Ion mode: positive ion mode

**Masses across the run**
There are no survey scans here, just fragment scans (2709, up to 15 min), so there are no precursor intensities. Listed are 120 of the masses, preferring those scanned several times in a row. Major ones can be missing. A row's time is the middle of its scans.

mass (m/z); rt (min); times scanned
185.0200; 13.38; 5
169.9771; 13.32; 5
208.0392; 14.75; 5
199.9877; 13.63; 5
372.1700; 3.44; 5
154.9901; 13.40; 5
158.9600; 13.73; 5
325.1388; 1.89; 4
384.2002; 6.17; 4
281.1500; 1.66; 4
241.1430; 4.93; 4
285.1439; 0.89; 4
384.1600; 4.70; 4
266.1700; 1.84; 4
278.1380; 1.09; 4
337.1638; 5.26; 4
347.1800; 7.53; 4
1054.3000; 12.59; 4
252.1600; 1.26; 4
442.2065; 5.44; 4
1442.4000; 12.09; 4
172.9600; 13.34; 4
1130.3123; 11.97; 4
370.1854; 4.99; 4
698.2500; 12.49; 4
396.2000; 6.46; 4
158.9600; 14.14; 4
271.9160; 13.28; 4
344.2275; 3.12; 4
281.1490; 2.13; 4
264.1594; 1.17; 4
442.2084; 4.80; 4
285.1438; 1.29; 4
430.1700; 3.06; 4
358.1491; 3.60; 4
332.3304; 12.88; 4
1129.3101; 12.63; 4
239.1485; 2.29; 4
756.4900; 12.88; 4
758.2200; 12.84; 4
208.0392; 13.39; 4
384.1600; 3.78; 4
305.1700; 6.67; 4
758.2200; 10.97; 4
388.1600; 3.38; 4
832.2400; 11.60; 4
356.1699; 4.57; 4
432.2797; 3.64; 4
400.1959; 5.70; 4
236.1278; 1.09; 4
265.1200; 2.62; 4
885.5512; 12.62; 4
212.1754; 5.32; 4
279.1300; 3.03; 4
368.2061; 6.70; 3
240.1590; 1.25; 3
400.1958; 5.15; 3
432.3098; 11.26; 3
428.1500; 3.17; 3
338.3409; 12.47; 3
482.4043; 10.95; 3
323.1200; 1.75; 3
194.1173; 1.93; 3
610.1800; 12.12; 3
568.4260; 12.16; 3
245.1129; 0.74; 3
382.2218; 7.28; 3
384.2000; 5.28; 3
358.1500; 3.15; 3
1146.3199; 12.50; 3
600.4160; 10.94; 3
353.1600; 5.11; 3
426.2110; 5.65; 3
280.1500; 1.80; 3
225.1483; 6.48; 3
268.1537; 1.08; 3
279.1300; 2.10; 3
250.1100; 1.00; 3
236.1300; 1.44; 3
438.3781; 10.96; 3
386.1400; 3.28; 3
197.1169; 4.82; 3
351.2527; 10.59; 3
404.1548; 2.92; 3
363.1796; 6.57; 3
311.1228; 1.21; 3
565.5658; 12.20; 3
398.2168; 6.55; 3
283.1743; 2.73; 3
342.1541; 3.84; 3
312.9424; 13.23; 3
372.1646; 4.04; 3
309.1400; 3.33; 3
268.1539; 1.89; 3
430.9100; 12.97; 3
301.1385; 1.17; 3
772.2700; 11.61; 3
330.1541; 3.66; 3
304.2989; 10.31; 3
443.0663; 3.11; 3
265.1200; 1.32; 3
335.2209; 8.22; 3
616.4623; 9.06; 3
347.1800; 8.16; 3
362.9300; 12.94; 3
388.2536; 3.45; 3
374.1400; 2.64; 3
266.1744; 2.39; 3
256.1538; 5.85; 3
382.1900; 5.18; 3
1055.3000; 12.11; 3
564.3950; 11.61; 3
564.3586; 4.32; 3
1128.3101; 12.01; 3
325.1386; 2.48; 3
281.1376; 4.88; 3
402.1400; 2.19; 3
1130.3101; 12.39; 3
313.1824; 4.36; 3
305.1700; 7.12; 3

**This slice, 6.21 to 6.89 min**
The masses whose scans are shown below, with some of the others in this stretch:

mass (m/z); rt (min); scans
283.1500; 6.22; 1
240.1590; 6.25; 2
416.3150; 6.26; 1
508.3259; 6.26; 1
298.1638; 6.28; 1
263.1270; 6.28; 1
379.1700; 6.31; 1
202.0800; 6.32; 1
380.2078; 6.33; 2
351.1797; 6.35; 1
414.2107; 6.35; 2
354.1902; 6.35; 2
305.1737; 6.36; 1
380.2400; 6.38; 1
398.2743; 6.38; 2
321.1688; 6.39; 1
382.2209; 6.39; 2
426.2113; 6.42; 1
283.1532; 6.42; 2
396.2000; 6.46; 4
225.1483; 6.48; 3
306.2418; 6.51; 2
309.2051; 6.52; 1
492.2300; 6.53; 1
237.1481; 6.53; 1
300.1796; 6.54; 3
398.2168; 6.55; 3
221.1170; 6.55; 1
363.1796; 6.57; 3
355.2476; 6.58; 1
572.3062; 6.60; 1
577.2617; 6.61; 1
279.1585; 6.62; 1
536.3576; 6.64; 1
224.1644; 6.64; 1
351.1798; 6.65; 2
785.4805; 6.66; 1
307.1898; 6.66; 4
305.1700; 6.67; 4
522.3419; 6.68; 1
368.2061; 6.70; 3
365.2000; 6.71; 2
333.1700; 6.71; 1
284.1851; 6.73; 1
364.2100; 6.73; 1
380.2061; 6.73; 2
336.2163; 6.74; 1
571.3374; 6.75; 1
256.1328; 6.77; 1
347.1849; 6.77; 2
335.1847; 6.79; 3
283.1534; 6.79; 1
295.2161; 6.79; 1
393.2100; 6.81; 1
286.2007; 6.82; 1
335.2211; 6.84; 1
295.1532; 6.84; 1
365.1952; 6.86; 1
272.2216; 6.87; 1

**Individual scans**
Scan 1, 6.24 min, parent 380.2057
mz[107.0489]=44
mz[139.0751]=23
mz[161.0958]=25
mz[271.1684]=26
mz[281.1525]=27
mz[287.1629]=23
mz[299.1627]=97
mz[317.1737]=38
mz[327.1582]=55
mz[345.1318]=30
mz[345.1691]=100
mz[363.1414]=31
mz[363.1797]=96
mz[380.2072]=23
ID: Ion C20H30NO6+, likely [M+NH4]+ of C20H26O6; structure open. Likely class: Prenol lipids.
Peak formulas, by exact mass:
  380.2072 C20H30NO6+ (precursor)
  363.1797 C20H27O6+ (loss of NH3)
  345.1691 C20H25O5+ (loss of H2O + NH3)
  327.1582 C20H23O4+ (loss of 2 H2O + NH3)
  317.1737 C19H25O4+ (loss of CH5NO2)
  299.1627 C19H23O3+
  287.1629 C18H23O3+ (loss of C2H7NO3)
  281.1525 C19H21O2+
  271.1684 C18H23O2+ (loss of C2H7NO4)
  161.0958 C11H13O+
  139.0751 C8H11O2+
  107.0489 C7H7O+

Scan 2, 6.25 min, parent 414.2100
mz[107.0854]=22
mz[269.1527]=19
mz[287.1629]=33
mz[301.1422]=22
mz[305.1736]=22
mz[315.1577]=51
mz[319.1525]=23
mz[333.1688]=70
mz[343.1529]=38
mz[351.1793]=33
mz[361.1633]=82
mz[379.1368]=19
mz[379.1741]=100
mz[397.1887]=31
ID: Ion C20H32NO8+, likely [M+NH4]+ of C20H28O8; structure open.
Peak formulas, by exact mass:
  379.1741 C20H27O7+ (loss of H2O + NH3)
  361.1633 C20H25O6+ (loss of 2 H2O + NH3)
  351.1793 C19H27O6+ (loss of CH5NO2)
  343.1529 C20H23O5+
  333.1688 C19H25O5+
  319.1525 C18H23O5+
  315.1577 C19H23O4+
  305.1736 C18H25O4+ (loss of C2H7NO4)
  301.1422 C18H21O4+
  287.1629 C18H23O3+
  269.1527 C18H21O2+
  107.0854 C8H11+

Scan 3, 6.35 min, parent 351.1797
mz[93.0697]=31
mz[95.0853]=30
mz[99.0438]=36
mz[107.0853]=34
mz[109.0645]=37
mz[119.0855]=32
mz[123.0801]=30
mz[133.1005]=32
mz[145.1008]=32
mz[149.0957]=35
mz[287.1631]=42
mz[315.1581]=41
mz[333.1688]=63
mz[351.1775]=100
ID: Ion C19H27O6+, likely [M+H]+ of C19H26O6; structure open.
Peak formulas, by exact mass:
  351.1775 C19H27O6+ (precursor)
  333.1688 C19H25O5+ (loss of H2O)
  315.1581 C19H23O4+ (loss of 2 H2O)
  287.1631 C18H23O3+ (loss of CH2O2 + H2O)
  149.0957 C10H13O+
  123.0801 C8H11O+
  119.0855 C9H11+
  109.0645 C7H9O+
  107.0853 C8H11+
  99.0438 C5H7O2+
  95.0853 C7H11+
  93.0697 C7H9+

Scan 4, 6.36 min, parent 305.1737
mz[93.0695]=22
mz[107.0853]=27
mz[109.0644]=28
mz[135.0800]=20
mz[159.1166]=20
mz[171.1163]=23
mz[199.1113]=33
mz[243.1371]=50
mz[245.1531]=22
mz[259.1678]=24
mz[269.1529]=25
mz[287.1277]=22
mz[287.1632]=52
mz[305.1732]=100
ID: Composition C18H25O4+; not identified further.
Peak formulas, by exact mass:
  305.1732 C18H25O4+ (precursor)
  287.1632 C18H23O3+ (loss of H2O)
  269.1529 C18H21O2+ (loss of 2 H2O)
  259.1678 C17H23O2+ (loss of CH2O2)
  245.1531 C16H21O2+ (loss of C2H4O2)
  243.1371 C16H19O2+ (loss of C2H6O2)
  199.1113 C14H15O+ (loss of C4H10O3)
  171.1163 C13H15+ (loss of C5H10O4)
  159.1166 C12H15+ (loss of C6H10O4)
  135.0800 C9H11O+ (loss of C9H14O3)
  109.0644 C7H9O+ (loss of C11H16O3)
  107.0853 C8H11+ (loss of C10H14O4)
  93.0695 C7H9+

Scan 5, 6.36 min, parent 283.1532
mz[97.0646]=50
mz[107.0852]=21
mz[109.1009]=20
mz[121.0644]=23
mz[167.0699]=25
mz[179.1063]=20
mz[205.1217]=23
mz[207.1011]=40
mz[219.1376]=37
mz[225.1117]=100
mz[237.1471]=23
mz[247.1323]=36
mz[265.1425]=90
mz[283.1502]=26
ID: Ion C15H23O5+, likely [M+H]+ of C15H22O5; structure open.
Peak formulas, by exact mass:
  283.1502 C15H23O5+ (precursor)
  265.1425 C15H21O4+ (loss of H2O)
  247.1323 C15H19O3+ (loss of 2 H2O)
  237.1471 C14H21O3+ (loss of CH2O2)
  225.1117 C12H17O4+ (loss of C3H6O)
  219.1376 C14H19O2+ (loss of CH2O2 + H2O)
  207.1011 C12H15O3+ (loss of C3H8O2)
  205.1217 C13H17O2+ (loss of C2H6O3)
  179.1063 C11H15O2+ (loss of C4H8O3)
  167.0699 C9H11O3+ (loss of C6H12O2)
  121.0644 C8H9O+ (loss of C7H14O4)
  109.1009 C8H13+ (loss of C7H10O5)
  107.0852 C8H11+ (loss of C7H12O5)
  97.0646 C6H9O+ (loss of C9H14O4)

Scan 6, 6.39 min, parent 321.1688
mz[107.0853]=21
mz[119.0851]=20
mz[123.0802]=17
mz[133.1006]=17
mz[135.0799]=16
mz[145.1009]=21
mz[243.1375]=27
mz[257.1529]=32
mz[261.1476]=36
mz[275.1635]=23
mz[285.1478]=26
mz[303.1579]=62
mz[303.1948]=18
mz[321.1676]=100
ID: Composition C18H25O5+; not identified further.
Peak formulas, by exact mass:
  321.1676 C18H25O5+ (precursor)
  303.1579 C18H23O4+ (loss of H2O)
  285.1478 C18H21O3+ (loss of 2 H2O)
  275.1635 C17H23O3+ (loss of CH2O2)
  261.1476 C16H21O3+ (loss of C2H4O2)
  257.1529 C17H21O2+ (loss of CH2O2 + H2O)
  243.1375 C16H19O2+ (loss of C2H6O3)
  135.0799 C9H11O+ (loss of C9H14O4)
  123.0802 C8H11O+ (loss of C10H14O4)
  119.0851 C9H11+
  107.0853 C8H11+

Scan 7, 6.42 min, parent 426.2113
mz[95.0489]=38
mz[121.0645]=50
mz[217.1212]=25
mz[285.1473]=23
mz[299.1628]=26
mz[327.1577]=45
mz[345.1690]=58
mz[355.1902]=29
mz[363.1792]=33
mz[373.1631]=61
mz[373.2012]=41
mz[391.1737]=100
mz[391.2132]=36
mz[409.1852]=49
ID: Ion C21H32NO8+, likely [M+NH4]+ of C21H28O8; structure open.
Peak formulas, by exact mass:
  409.1852 C21H29O8+ (loss of NH3)
  391.1737 C21H27O7+ (loss of H2O + NH3)
  373.1631 C21H25O6+ (loss of 2 H2O + NH3)
  363.1792 C20H27O6+ (loss of CH5NO2)
  345.1690 C20H25O5+
  327.1577 C20H23O4+
  299.1628 C19H23O3+
  285.1473 C18H21O3+
  217.1212 C14H17O2+
  121.0645 C8H9O+
  95.0489 C6H7O+

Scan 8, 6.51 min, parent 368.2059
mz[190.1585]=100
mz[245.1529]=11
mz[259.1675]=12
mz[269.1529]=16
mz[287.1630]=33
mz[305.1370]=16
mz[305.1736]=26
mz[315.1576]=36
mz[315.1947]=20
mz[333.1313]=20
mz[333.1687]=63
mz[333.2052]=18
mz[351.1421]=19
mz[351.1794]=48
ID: Composition C19H30NO6+; not identified further.
Peak formulas, by exact mass:
  351.1794 C19H27O6+ (loss of NH3)
  333.1687 C19H25O5+ (loss of H2O + NH3)
  315.1576 C19H23O4+ (loss of 2 H2O + NH3)
  305.1736 C18H25O4+ (loss of CH5NO2)
  305.1370 C17H21O5+
  287.1630 C18H23O3+
  269.1529 C18H21O2+
  245.1529 C16H21O2+ (loss of C3H9NO4)
  190.1585 C13H20N+ (loss of C6H10O6)

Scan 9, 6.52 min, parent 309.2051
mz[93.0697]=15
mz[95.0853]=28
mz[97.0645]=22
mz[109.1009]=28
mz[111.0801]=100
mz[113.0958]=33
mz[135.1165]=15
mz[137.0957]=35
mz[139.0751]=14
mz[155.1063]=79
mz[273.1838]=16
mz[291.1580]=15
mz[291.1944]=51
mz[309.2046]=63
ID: Composition C18H29O4+; not identified further.
Peak formulas, by exact mass:
  309.2046 C18H29O4+ (precursor)
  291.1944 C18H27O3+ (loss of H2O)
  273.1838 C18H25O2+ (loss of 2 H2O)
  155.1063 C9H15O2+ (loss of C9H14O2)
  139.0751 C8H11O2+ (loss of C10H18O2)
  137.0957 C9H13O+ (loss of C9H16O3)
  135.1165 C10H15+ (loss of C8H14O4)
  113.0958 C7H13O+ (loss of C11H16O3)
  111.0801 C7H11O+ (loss of C11H18O3)
  109.1009 C8H13+
  97.0645 C6H9O+
  95.0853 C7H11+
  93.0697 C7H9+

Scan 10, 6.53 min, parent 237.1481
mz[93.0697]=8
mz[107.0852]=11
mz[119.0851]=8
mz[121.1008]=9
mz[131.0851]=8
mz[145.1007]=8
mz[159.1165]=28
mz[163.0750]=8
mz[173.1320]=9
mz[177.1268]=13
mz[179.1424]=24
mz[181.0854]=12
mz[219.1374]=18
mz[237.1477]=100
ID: Composition C14H21O3+; not identified further.
Peak formulas, by exact mass:
  237.1477 C14H21O3+ (precursor)
  219.1374 C14H19O2+ (loss of H2O)
  181.0854 C10H13O3+ (loss of C4H8)
  179.1424 C12H19O+ (loss of C2H2O2)
  177.1268 C12H17O+ (loss of C2H4O2)
  173.1320 C13H17+ (loss of CH2O2 + H2O)
  163.0750 C10H11O2+ (loss of C4H10O)
  159.1165 C12H15+ (loss of C2H6O3)
  131.0851 C10H11+ (loss of C4H10O3)
  119.0851 C9H11+ (loss of C5H10O3)
  107.0852 C8H11+ (loss of C6H10O3)
  93.0697 C7H9+ (loss of C7H12O3)

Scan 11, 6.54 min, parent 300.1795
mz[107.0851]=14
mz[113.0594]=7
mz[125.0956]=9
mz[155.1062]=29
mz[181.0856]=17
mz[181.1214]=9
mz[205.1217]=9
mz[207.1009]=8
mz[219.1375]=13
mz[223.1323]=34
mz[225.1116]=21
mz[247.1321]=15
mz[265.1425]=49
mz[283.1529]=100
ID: Ion C15H26NO5+, likely [M+NH4]+ of C15H22O5; structure open.
Peak formulas, by exact mass:
  283.1529 C15H23O5+ (loss of NH3)
  265.1425 C15H21O4+ (loss of H2O + NH3)
  247.1321 C15H19O3+ (loss of 2 H2O + NH3)
  225.1116 C12H17O4+ (loss of C3H9NO)
  223.1323 C13H19O3+ (loss of C2H7NO2)
  219.1375 C14H19O2+
  207.1009 C12H15O3+
  205.1217 C13H17O2+
  181.1214 C11H17O2+ (loss of C4H9NO3)
  181.0856 C10H13O3+ (loss of C5H13NO2)
  155.1062 C9H15O2+ (loss of C6H11NO3)
  125.0956 C8H13O+ (loss of C7H13NO4)
  113.0594 C6H9O2+ (loss of C9H17NO3)
  107.0851 C8H11+ (loss of C7H15NO5)

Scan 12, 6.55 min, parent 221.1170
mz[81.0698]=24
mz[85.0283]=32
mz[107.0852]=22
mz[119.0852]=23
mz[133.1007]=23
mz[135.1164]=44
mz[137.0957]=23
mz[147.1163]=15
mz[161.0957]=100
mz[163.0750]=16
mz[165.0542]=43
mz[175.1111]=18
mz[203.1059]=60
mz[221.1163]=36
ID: Composition C13H17O3+; not identified further.
Peak formulas, by exact mass:
  221.1163 C13H17O3+ (precursor)
  203.1059 C13H15O2+ (loss of H2O)
  175.1111 C12H15O+ (loss of CH2O2)
  165.0542 C9H9O3+ (loss of C4H8)
  163.0750 C10H11O2+ (loss of C3H6O)
  161.0957 C11H13O+ (loss of C2H4O2)
  147.1163 C11H15+ (loss of C2H2O3)
  137.0957 C9H13O+ (loss of C4H4O2)
  135.1164 C10H15+ (loss of C3H2O3)
  119.0852 C9H11+ (loss of C4H6O3)
  107.0852 C8H11+ (loss of C5H6O3)
  85.0283 C4H5O2+ (loss of C9H12O)
  81.0698 C6H9+ (loss of C7H8O3)

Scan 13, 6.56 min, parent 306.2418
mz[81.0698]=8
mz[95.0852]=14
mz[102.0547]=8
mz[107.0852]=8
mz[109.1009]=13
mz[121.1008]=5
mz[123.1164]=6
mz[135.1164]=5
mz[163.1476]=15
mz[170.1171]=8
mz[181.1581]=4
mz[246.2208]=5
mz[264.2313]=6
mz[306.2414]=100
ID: Composition C19H32NO2+; not identified further.
Peak formulas, by exact mass:
  306.2414 C19H32NO2+ (precursor)
  264.2313 C17H30NO+ (loss of C2H2O)
  246.2208 C17H28N+ (loss of C2H4O2)
  181.1581 C12H21O+ (loss of C7H11NO)
  170.1171 C9H16NO2+ (loss of C10H16)
  163.1476 C12H19+ (loss of C7H13NO2)
  135.1164 C10H15+ (loss of C9H17NO2)
  123.1164 C9H15+ (loss of C10H17NO2)
  109.1009 C8H13+ (loss of C11H19NO2)
  107.0852 C8H11+ (loss of C11H21NO2)
  102.0547 C4H8NO2+
  95.0852 C7H11+
  81.0698 C6H9+

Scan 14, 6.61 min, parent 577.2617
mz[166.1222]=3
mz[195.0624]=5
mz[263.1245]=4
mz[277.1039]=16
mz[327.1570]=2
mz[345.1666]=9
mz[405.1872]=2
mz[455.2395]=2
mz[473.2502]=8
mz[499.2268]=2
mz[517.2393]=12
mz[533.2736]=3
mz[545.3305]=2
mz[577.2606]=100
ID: Ion C28H42NaO11+, likely [M+Na]+ of C28H42O11; structure open.
Peak formulas, by exact mass:
  577.2606 C28H42NaO11+ (precursor)
  517.2393 C26H38NaO9+ (loss of C2H4O2)
  455.2395 C25H36NaO6+ (loss of C3H6O5)
  405.1872 C20H30NaO7+ (loss of C8H12O4)
  345.1666 C18H26NaO5+
  277.1039 C13H18NaO5+
  263.1245 C13H20NaO4+
  195.0624 C8H12NaO4+

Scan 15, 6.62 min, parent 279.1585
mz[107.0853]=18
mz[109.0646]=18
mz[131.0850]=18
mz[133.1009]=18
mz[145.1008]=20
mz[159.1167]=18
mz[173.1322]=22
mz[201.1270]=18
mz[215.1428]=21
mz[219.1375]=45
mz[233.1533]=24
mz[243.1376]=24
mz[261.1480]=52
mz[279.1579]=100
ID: Ion C16H23O4+, likely [M+H]+ of C16H22O4; structure open.
Peak formulas, by exact mass:
  279.1579 C16H23O4+ (precursor)
  261.1480 C16H21O3+ (loss of H2O)
  243.1376 C16H19O2+ (loss of 2 H2O)
  233.1533 C15H21O2+ (loss of CH2O2)
  219.1375 C14H19O2+ (loss of C2H4O2)
  215.1428 C15H19O+ (loss of CH2O2 + H2O)
  201.1270 C14H17O+ (loss of C2H6O3)
  173.1322 C13H17+ (loss of C3H6O4)
  159.1167 C12H15+ (loss of C4H8O4)
  131.0850 C10H11+ (loss of C6H12O4)
  109.0646 C7H9O+ (loss of C9H14O3)
  107.0853 C8H11+ (loss of C8H12O4)

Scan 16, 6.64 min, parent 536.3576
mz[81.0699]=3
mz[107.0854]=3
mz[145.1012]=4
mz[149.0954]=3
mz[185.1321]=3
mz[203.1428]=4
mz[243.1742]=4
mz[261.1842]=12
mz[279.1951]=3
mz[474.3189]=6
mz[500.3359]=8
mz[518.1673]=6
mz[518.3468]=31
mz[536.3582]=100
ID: Composition C30H50NO7+; not identified further.
Peak formulas, by exact mass:
  536.3582 C30H50NO7+ (precursor)
  518.3468 C30H48NO6+ (loss of H2O)
  500.3359 C30H46NO5+ (loss of 2 H2O)
  474.3189 C28H44NO5+ (loss of C2H6O2)
  279.1951 C17H27O3+
  261.1842 C17H25O2+
  243.1742 C17H23O+
  203.1428 C14H19O+
  185.1321 C14H17+
  149.0954 C10H13O+
  107.0854 C8H11+
  81.0699 C6H9+

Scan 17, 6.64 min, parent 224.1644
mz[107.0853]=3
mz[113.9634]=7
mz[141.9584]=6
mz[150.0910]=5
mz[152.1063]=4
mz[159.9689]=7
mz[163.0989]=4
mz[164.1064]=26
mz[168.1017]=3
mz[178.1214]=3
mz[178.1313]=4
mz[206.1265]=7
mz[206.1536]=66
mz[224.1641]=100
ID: Ion C13H22NO2+, likely [M+H]+ of C13H21NO2; structure open.
Peak formulas, by exact mass:
  224.1641 C13H22NO2+ (precursor)
  206.1536 C13H20NO+ (loss of H2O)
  178.1214 C11H16NO+ (loss of C2H6O)
  168.1017 C9H14NO2+ (loss of C4H8)
  164.1064 C10H14NO+ (loss of C3H8O)
  152.1063 C9H14NO+ (loss of C4H8O)
  150.0910 C9H12NO+ (loss of C4H10O)
  107.0853 C8H11+ (loss of C5H11NO2)

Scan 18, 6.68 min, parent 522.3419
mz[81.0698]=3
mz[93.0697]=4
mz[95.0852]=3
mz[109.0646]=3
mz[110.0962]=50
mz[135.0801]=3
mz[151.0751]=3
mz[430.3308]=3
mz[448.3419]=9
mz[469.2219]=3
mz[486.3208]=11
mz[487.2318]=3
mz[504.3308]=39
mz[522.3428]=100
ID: Composition C29H48NO7+; not identified further.
Peak formulas, by exact mass:
  522.3428 C29H48NO7+ (precursor)
  504.3308 C29H46NO6+ (loss of H2O)
  486.3208 C29H44NO5+ (loss of 2 H2O)
  448.3419 C27H46NO4+ (loss of C2H2O3)
  430.3308 C27H44NO3+ (loss of C2H4O4)
  151.0751 C9H11O2+
  135.0801 C9H11O+
  110.0962 C7H12N+
  109.0646 C7H9O+
  95.0852 C7H11+
  93.0697 C7H9+
  81.0698 C6H9+

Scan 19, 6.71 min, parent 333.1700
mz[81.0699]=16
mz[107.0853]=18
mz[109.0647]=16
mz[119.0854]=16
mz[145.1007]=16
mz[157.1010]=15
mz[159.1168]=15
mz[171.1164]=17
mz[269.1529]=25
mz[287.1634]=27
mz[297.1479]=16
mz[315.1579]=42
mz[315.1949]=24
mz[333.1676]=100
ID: Composition C19H25O5+; not identified further.
Peak formulas, by exact mass:
  333.1676 C19H25O5+ (precursor)
  315.1579 C19H23O4+ (loss of H2O)
  297.1479 C19H21O3+ (loss of 2 H2O)
  287.1634 C18H23O3+ (loss of CH2O2)
  269.1529 C18H21O2+ (loss of CH2O2 + H2O)
  171.1164 C13H15+ (loss of C6H10O5)
  159.1168 C12H15+ (loss of C7H10O5)
  157.1010 C12H13+ (loss of C7H12O5)
  119.0854 C9H11+
  109.0647 C7H9O+
  107.0853 C8H11+
  81.0699 C6H9+

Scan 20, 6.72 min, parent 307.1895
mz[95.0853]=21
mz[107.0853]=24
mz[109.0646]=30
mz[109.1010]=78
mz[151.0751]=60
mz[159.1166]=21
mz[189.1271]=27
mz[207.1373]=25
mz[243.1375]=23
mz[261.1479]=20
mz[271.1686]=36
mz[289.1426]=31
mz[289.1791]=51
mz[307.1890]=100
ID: Composition C18H27O4+; not identified further.
Peak formulas, by exact mass:
  307.1890 C18H27O4+ (precursor)
  289.1791 C18H25O3+ (loss of H2O)
  271.1686 C18H23O2+ (loss of 2 H2O)
  261.1479 C16H21O3+ (loss of C2H6O)
  243.1375 C16H19O2+
  207.1373 C13H19O2+ (loss of C5H8O2)
  189.1271 C13H17O+ (loss of C5H10O3)
  159.1166 C12H15+ (loss of C6H12O4)
  151.0751 C9H11O2+ (loss of C9H16O2)
  109.1010 C8H13+ (loss of C10H14O4)
  109.0646 C7H9O+ (loss of C11H18O3)
  107.0853 C8H11+
  95.0853 C7H11+

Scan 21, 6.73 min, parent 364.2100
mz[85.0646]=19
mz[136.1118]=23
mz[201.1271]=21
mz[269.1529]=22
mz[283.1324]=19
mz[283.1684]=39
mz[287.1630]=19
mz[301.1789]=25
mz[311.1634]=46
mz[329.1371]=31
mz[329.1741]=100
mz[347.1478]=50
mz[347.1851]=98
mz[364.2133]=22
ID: Composition C20H30NO5+; not identified further.
Peak formulas, by exact mass:
  364.2133 C20H30NO5+ (precursor)
  347.1851 C20H27O5+ (loss of NH3)
  329.1741 C20H25O4+ (loss of H2O + NH3)
  311.1634 C20H23O3+ (loss of 2 H2O + NH3)
  301.1789 C19H25O3+ (loss of CH5NO2)
  287.1630 C18H23O3+ (loss of C2H7NO2)
  283.1684 C19H23O2+
  283.1324 C18H19O3+
  269.1529 C18H21O2+
  201.1271 C14H17O+ (loss of C6H13NO4)
  85.0646 C5H9O+

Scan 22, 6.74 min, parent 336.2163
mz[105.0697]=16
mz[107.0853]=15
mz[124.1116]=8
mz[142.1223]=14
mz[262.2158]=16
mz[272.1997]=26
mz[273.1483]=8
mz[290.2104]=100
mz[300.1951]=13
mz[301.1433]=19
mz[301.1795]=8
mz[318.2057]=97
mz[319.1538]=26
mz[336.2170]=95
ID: Composition C19H30NO4+; not identified further.
Peak formulas, by exact mass:
  336.2170 C19H30NO4+ (precursor)
  318.2057 C19H28NO3+ (loss of H2O)
  301.1795 C19H25O3+ (loss of H2O + NH3)
  300.1951 C19H26NO2+ (loss of 2 H2O)
  290.2104 C18H28NO2+ (loss of CH2O2)
  273.1483 C17H21O3+
  272.1997 C18H26NO+ (loss of CH2O2 + H2O)
  262.2158 C17H28NO+ (loss of C2H2O3)
  142.1223 C8H16NO+ (loss of C11H14O3)
  124.1116 C8H14N+
  107.0853 C8H11+
  105.0697 C8H9+

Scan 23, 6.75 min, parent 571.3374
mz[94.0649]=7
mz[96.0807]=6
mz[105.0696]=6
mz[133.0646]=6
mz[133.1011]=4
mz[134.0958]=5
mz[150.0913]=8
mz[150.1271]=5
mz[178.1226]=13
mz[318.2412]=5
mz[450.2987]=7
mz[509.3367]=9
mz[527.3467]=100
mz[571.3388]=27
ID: Ion C32H47N2O7+, likely [M+H]+ of C32H46N2O7; structure open.
Peak formulas, by exact mass:
  571.3388 C32H47N2O7+ (precursor)
  527.3467 C31H47N2O5+ (loss of CO2)
  509.3367 C31H45N2O4+ (loss of CH2O3)
  450.2987 C29H40NO3+ (loss of C3H7NO4)
  318.2412 C20H32NO2+
  178.1226 C11H16NO+
  150.1271 C10H16N+
  150.0913 C9H12NO+
  134.0958 C9H12N+
  133.0646 C9H9O+
  105.0696 C8H9+
  96.0807 C6H10N+
  94.0649 C6H8N+

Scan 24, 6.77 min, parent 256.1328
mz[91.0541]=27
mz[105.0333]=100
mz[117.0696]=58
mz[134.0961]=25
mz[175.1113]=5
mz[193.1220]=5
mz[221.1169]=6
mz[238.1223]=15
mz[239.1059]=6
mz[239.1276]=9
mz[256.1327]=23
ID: [M+H]+, C16H17NO2, O=C(NC(CO)Cc1ccccc1)c1ccccc1, N-Benzoyl-L-phenylalaninol [level 2]. (Benzenoids > Benzene and substituted derivatives).
Peak formulas, by exact mass:
  256.1327 C16H18NO2+ (precursor)
  239.1059 C16H15O2+ (loss of NH3)
  238.1223 C16H16NO+ (loss of H2O)
  134.0961 C9H12N+ (loss of C7H6O2)
  117.0696 C9H9+ (loss of C7H9NO2)
  105.0333 C7H5O+ benzoyl
  91.0541 C7H7+ benzyl/tropylium

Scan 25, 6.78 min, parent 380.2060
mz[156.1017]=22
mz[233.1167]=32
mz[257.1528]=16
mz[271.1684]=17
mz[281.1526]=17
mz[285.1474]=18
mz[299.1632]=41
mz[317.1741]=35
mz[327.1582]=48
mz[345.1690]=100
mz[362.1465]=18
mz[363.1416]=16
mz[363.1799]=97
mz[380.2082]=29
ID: Composition C20H30NO6+; not identified further.
Peak formulas, by exact mass:
  380.2082 C20H30NO6+ (precursor)
  363.1799 C20H27O6+ (loss of NH3)
  345.1690 C20H25O5+ (loss of H2O + NH3)
  327.1582 C20H23O4+ (loss of 2 H2O + NH3)
  317.1741 C19H25O4+ (loss of CH5NO2)
  299.1632 C19H23O3+
  285.1474 C18H21O3+
  281.1526 C19H21O2+
  271.1684 C18H23O2+ (loss of C2H7NO4)
  257.1528 C17H21O2+ (loss of C3H9NO4)
  233.1167 C14H17O3+ (loss of C6H13NO3)
  156.1017 C8H14NO2+

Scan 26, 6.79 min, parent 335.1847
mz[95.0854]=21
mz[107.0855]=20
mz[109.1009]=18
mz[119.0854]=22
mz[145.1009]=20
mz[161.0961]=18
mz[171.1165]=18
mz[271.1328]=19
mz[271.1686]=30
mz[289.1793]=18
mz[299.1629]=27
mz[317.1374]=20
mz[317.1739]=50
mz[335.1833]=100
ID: Composition C19H27O5+; not identified further.
Peak formulas, by exact mass:
  335.1833 C19H27O5+ (precursor)
  317.1739 C19H25O4+ (loss of H2O)
  299.1629 C19H23O3+ (loss of 2 H2O)
  289.1793 C18H25O3+ (loss of CH2O2)
  271.1686 C18H23O2+ (loss of CH2O2 + H2O)
  271.1328 C17H19O3+
  171.1165 C13H15+ (loss of C6H12O5)
  161.0961 C11H13O+ (loss of C8H14O4)
  119.0854 C9H11+
  109.1009 C8H13+
  107.0855 C8H11+
  95.0854 C7H11+

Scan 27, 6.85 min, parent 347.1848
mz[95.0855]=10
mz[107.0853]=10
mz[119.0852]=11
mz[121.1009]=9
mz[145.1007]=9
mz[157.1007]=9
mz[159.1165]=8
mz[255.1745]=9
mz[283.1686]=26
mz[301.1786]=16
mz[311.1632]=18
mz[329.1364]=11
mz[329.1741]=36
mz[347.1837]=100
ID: Composition C20H27O5+; not identified further.
Peak formulas, by exact mass:
  347.1837 C20H27O5+ (precursor)
  329.1741 C20H25O4+ (loss of H2O)
  311.1632 C20H23O3+ (loss of 2 H2O)
  301.1786 C19H25O3+ (loss of CH2O2)
  283.1686 C19H23O2+ (loss of CH2O2 + H2O)
  255.1745 C18H23O+ (loss of C2H4O4)
  159.1165 C12H15+ (loss of C8H12O5)
  157.1007 C12H13+ (loss of C8H14O5)
  119.0852 C9H11+
  107.0853 C8H11+
  95.0855 C7H11+

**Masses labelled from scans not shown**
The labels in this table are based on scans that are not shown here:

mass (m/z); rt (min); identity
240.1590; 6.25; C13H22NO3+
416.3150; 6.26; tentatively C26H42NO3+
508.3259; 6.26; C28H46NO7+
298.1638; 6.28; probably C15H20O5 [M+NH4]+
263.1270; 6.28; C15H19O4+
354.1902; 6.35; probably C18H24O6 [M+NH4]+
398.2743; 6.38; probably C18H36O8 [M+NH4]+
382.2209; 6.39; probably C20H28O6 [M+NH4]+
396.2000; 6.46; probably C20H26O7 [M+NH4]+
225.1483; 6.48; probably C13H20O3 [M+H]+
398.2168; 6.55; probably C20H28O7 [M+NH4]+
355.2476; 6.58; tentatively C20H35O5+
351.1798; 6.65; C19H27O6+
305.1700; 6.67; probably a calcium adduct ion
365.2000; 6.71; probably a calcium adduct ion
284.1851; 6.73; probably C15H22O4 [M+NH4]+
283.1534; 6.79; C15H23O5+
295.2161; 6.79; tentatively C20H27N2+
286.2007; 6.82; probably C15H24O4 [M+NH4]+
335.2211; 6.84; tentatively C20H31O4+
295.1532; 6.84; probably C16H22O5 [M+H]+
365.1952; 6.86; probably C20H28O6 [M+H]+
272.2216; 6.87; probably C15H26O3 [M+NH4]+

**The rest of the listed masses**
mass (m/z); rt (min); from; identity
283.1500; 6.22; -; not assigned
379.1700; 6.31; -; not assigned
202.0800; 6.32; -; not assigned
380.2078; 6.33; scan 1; probably C20H26O6 [M+NH4]+
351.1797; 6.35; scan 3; probably C19H26O6 [M+H]+
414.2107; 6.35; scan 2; probably C20H28O8 [M+NH4]+
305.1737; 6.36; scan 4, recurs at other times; C18H25O4+ (perhaps background, or a peak's tail)
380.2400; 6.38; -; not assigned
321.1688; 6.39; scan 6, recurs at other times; C18H25O5+ (perhaps background, or a peak's tail)
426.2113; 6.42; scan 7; probably C21H28O8 [M+NH4]+
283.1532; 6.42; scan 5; probably C15H22O5 [M+H]+
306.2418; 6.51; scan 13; C19H32NO2+
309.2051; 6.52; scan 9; C18H29O4+
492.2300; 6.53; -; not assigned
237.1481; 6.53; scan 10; C14H21O3+
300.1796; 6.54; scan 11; probably C15H22O5 [M+NH4]+
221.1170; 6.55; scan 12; C13H17O3+
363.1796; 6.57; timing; probably [M+H-H2O]+ of the molecule that gives 398.2168 (C20H28O7)
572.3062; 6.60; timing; probably [M+NH4]+ of the molecule that gives 577.2617 (C28H42O11)
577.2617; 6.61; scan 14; probably C28H42O11 [M+Na]+
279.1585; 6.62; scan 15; probably C16H22O4 [M+H]+
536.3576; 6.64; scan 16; C30H50NO7+
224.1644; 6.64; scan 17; probably C13H21NO2 [M+H]+
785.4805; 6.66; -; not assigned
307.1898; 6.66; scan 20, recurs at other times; C18H27O4+ (perhaps background, or a peak's tail)
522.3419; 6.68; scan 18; C29H48NO7+
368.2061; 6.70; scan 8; C19H30NO6+
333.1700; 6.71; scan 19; C19H25O5+
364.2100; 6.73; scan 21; C20H30NO5+
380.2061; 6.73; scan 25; C20H30NO6+
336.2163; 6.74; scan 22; C19H30NO4+
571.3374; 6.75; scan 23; probably C32H46N2O7 [M+H]+
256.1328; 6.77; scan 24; putatively N-Benzoyl-L-phenylalaninol, C16H17NO2 [M+H]+
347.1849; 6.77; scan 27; C20H27O5+
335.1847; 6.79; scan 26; C19H27O5+
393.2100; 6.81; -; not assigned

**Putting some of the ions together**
- At 6.55 min, 2 masses probably come from one molecule, C20H28O7: 398.2168 [M+NH4]+ and 363.1796 [M+H-H2O]+.
- At 6.61 min, 2 masses probably come from one molecule, C28H42O11: 577.2617 [M+Na]+ and 572.3062 [M+NH4]+.